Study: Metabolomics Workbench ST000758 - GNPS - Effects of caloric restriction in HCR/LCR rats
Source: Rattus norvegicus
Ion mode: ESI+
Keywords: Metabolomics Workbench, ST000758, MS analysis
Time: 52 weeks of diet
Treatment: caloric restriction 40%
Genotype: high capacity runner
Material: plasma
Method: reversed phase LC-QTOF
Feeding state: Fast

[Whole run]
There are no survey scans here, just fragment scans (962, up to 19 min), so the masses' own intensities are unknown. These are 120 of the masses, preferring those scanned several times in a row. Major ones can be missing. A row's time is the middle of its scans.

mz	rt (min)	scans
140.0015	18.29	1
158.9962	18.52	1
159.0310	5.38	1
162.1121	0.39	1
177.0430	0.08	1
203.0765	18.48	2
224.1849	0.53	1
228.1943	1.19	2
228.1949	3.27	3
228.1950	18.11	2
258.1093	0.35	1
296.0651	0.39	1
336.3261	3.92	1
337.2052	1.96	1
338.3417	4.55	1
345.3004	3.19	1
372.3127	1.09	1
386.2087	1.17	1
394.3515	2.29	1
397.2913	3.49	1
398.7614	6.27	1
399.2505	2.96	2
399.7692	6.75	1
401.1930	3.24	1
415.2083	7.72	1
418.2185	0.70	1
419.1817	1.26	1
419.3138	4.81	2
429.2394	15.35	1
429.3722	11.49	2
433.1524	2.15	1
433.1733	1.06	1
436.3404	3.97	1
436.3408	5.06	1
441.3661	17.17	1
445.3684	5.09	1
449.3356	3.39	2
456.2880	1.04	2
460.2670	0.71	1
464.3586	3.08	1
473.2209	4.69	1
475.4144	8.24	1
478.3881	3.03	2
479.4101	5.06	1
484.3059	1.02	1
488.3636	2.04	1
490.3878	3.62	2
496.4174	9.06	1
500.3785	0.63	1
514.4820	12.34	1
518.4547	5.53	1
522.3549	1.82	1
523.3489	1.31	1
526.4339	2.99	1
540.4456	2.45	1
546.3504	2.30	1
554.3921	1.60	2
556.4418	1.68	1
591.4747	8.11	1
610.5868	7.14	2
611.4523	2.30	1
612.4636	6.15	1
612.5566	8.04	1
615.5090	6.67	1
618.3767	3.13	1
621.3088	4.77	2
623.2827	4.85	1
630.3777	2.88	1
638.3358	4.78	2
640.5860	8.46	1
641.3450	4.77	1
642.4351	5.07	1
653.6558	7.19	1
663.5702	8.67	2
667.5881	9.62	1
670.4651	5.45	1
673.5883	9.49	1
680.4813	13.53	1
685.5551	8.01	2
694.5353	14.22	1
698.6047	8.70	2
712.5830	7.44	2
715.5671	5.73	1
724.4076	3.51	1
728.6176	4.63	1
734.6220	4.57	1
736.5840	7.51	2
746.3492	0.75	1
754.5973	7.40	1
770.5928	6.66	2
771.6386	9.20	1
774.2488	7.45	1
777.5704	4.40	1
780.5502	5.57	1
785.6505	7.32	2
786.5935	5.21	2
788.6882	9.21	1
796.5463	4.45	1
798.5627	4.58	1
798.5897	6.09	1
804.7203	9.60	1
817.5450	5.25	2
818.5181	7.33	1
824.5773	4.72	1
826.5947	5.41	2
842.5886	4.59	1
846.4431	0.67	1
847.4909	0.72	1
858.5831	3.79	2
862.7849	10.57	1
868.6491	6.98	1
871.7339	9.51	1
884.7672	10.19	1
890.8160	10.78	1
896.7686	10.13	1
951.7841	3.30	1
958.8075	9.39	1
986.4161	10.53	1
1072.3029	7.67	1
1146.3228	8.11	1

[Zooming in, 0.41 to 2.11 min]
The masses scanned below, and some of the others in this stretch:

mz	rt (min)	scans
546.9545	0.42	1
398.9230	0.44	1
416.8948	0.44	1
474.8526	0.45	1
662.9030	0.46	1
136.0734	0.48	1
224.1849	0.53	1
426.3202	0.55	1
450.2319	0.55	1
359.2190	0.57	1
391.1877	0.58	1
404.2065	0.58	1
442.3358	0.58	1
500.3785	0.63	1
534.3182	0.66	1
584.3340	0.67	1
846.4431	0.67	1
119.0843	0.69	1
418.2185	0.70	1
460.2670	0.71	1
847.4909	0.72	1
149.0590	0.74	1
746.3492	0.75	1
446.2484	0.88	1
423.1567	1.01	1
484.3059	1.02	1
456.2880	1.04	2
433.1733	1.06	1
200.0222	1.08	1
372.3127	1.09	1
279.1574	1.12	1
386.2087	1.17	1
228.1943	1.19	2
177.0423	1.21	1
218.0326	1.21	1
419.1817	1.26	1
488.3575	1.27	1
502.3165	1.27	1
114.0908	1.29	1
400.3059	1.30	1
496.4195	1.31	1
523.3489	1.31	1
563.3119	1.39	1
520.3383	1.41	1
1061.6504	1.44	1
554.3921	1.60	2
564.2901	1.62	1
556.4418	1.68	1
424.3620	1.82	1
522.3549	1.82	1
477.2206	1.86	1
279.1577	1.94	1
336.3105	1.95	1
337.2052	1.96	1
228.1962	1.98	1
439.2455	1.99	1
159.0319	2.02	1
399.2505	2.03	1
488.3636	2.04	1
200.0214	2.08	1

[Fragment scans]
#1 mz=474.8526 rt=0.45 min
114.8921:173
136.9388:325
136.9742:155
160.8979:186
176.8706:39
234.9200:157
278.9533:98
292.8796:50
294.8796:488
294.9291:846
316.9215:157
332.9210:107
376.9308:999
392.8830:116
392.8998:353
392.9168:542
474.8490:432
Reads as inorganic or metal-containing ion.

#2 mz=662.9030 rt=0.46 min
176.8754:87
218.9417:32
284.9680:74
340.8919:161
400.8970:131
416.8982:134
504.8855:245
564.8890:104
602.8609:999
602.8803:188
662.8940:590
Reads as inorganic or metal-containing ion.

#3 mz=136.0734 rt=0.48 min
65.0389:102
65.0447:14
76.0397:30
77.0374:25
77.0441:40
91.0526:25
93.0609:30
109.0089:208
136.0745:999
Mass differences fit CH3NO to 91.0526. By mass alone: 76.0397 C2H6NO2+.

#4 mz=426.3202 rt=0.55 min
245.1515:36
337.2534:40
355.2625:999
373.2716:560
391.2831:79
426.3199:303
[M+NH4]+ of C24H40O5; best candidate, uncertain: cholic acid, CC(CCC(=O)O)C1CCC2C3C(O)CC4CC(O)CCC4(C)C3CC(O)C12C. Class: Steroids and steroid derivatives.
Assigned peaks:
426.3199 precursor
391.2831 C24H39O4+
355.2625 C24H35O2+
Possible structures for C24H40O5 [M+NH4]+ (probability):
cholic acid, CC(CCC(=O)O)C1CCC2C3C(O)CC4CC(O)CCC4(C)C3CC(O)C12C, p=0.64
avicholic acid, CC(CCC(=O)O)C1C(O)CC2C3C(O)CC4CC(O)CCC4(C)C3CCC21C, p=0.04
other, p=0.32

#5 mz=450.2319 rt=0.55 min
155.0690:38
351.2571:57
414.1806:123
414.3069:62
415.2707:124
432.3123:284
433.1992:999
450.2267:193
Best ion formula, uncertain: C20H36NO10+. This scan alone may not settle the call.

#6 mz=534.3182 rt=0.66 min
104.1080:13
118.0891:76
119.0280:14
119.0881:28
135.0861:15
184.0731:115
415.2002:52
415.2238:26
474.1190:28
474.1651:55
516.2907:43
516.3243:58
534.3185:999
A weak lead: PC 18:2, C26H48NO8P, [M+H]+.

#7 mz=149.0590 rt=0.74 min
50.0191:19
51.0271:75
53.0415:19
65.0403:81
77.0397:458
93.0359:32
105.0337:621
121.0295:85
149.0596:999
Best ion formula, uncertain: C9H9O2+. May be an in-source fragment.

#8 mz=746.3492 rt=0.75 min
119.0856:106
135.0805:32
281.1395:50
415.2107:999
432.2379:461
By mass alone: 119.0856 C9H11+. Tentative formulas, best first: C35H57NO14P+, score 0.19.

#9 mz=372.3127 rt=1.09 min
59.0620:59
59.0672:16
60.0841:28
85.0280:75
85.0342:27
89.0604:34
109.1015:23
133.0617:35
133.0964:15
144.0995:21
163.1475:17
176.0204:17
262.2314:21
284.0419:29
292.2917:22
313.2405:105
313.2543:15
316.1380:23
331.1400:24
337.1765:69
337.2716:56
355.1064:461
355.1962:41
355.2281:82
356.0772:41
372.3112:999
Best ion formula, uncertain: C21H42NO4+. This scan alone may not settle the call.

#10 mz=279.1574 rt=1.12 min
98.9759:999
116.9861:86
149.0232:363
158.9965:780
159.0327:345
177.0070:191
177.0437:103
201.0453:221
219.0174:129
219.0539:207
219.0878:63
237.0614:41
Reads as calcium adduct ion (CaC10H27N2O4+).

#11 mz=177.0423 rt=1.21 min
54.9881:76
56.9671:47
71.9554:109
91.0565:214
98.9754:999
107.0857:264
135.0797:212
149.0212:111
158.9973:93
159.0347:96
Reads as metal adduct ion.

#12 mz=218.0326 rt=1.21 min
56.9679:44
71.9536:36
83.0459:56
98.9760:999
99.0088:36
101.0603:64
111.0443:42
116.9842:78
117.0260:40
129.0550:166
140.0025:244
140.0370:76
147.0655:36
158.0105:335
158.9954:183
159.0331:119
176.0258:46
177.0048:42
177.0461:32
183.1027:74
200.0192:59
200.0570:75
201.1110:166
Reads as calcium adduct ion (CaC6H12NO5+).

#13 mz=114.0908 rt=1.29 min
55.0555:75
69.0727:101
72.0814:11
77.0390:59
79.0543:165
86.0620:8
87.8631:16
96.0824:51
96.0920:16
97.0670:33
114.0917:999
Ion formula C6H12NO+; adduct and structure open. This scan alone may not settle the call.

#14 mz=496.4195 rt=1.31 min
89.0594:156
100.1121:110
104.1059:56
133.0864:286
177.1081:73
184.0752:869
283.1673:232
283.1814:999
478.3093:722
By mass alone: 133.0864 C6H13O3+, 100.1121 C6H14N+, 89.0594 C4H9O2+. Possible markers: 133.0864 (polyethylene glycol unit), 89.0594 (polyethylene glycol unit).

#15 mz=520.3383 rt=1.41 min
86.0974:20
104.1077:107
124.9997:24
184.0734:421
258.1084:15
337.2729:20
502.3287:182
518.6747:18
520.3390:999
Fragments are those of a lysophosphatidylcholine. Mass fits LPC 18:2, C26H50NO7P, as [M+H]+.
Assigned peaks:
520.3390 precursor
502.3287 C26H49NO6P+
337.2729 C21H37O3+
184.0734 C5H15NO4P+
124.9997 C2H6O4P+
104.1077 C5H14NO+
86.0974 C5H12N+

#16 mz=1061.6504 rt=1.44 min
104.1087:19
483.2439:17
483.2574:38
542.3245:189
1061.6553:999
Elutes with scan 15, and together they fit one molecule, C26H50NO7P, as [M+H]+ there and [2M+Na]+ here. The ion is then C52H100N2NaO14P2+.

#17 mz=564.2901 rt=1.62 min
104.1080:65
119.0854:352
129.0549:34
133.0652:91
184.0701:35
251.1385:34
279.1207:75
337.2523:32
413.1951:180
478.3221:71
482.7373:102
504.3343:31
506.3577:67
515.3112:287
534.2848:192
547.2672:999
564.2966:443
Best ion formula, uncertain: C33H42NO7+.
Assigned peaks:
564.2966 precursor
547.2672 C33H39O7+
534.2848 C32H40NO6+
413.1951 C24H29O6+
133.0652 C9H9O+
119.0854 C9H11+

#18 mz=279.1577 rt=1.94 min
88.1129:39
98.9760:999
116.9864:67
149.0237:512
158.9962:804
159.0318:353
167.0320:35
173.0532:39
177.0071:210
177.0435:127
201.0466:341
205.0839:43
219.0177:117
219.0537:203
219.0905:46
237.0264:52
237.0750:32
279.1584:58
Reads as calcium adduct ion (CaC10H27N2O4+).

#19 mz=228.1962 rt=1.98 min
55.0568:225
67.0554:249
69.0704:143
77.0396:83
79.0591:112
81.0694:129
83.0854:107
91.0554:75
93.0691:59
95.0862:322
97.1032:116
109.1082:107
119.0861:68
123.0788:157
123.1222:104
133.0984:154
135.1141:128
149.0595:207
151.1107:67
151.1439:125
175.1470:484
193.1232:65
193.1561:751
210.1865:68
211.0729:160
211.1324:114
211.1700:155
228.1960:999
Mass differences fit NH3 to 211.1700. By mass alone: 95.0862 C7H11+, 83.0854 C6H11+, 81.0694 C6H9+, 69.0704 C5H9+.

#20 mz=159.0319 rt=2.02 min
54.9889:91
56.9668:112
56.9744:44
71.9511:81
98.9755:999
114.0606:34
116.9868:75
Reads as inorganic or metal-containing ion.

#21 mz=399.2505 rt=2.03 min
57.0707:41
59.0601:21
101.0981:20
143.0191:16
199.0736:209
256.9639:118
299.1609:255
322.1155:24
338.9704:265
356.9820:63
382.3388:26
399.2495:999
Ion formula C18H40O7P+; adduct and structure open. Class: Organic phosphoric acids and derivatives.
Assigned peaks:
399.2495 precursor
299.1609 C12H28O6P+
199.0736 C6H16O5P+
57.0707 C4H9+

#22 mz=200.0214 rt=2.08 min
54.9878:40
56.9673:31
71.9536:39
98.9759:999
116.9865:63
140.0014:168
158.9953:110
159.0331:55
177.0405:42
Reads as calcium adduct ion (CaC6H10NO4+).

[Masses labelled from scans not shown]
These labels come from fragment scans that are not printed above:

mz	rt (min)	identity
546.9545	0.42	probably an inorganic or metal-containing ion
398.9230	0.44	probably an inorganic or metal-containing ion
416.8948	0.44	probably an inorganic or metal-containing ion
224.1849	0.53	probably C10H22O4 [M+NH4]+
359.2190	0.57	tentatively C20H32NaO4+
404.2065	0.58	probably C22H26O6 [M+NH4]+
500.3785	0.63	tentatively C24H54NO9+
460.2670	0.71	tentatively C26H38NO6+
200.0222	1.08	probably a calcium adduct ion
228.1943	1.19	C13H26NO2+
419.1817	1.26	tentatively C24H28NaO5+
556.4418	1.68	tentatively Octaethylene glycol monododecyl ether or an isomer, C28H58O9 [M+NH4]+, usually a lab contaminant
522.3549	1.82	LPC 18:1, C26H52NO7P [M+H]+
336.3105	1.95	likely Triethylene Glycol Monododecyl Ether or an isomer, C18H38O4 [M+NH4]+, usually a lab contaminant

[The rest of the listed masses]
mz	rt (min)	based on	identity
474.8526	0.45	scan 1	probably an inorganic or metal-containing ion
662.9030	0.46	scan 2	probably an inorganic or metal-containing ion
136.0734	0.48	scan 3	unlabelled
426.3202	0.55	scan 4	tentatively cholic acid, C24H40O5 [M+NH4]+
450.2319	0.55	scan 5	tentatively C20H36NO10+
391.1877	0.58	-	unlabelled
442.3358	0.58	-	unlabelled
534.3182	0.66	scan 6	tentatively PC 18:2, C26H48NO8P [M+H]+
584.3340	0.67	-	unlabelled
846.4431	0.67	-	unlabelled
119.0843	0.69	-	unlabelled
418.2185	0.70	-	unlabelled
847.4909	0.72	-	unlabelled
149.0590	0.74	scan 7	tentatively C9H9O2+
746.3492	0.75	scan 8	unlabelled
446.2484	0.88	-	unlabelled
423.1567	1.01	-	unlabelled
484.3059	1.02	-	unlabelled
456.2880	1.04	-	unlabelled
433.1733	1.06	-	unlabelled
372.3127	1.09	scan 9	tentatively C21H42NO4+
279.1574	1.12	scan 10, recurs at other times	probably a calcium adduct ion (perhaps background, or a peak's tail)
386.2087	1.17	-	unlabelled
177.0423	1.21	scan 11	probably a metal adduct ion
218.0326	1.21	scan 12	probably a calcium adduct ion
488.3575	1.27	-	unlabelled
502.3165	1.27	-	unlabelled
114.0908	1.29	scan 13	probably C6H12NO+
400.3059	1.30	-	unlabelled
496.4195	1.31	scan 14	unlabelled
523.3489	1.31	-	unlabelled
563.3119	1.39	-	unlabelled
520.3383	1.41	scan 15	LPC 18:2, C26H50NO7P [M+H]+
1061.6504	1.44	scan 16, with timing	probably [2M+Na]+ of the molecule that gives 520.3383 (LPC 18:2)
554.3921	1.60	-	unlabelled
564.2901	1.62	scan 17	tentatively C33H42NO7+
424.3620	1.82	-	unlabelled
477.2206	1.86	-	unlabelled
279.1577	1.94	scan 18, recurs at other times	probably a calcium adduct ion (perhaps background, or a peak's tail)
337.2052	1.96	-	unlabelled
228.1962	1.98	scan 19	unlabelled
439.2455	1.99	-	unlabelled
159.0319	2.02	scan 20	probably an inorganic or metal-containing ion
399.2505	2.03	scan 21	C18H40O7P+
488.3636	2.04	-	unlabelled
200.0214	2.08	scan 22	probably a calcium adduct ion

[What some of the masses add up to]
- At 1.41 min, 2 masses probably come from one molecule, LPC 18:2 (C26H50NO7P): 520.3383 [M+H]+ and 1061.6504 [2M+Na]+.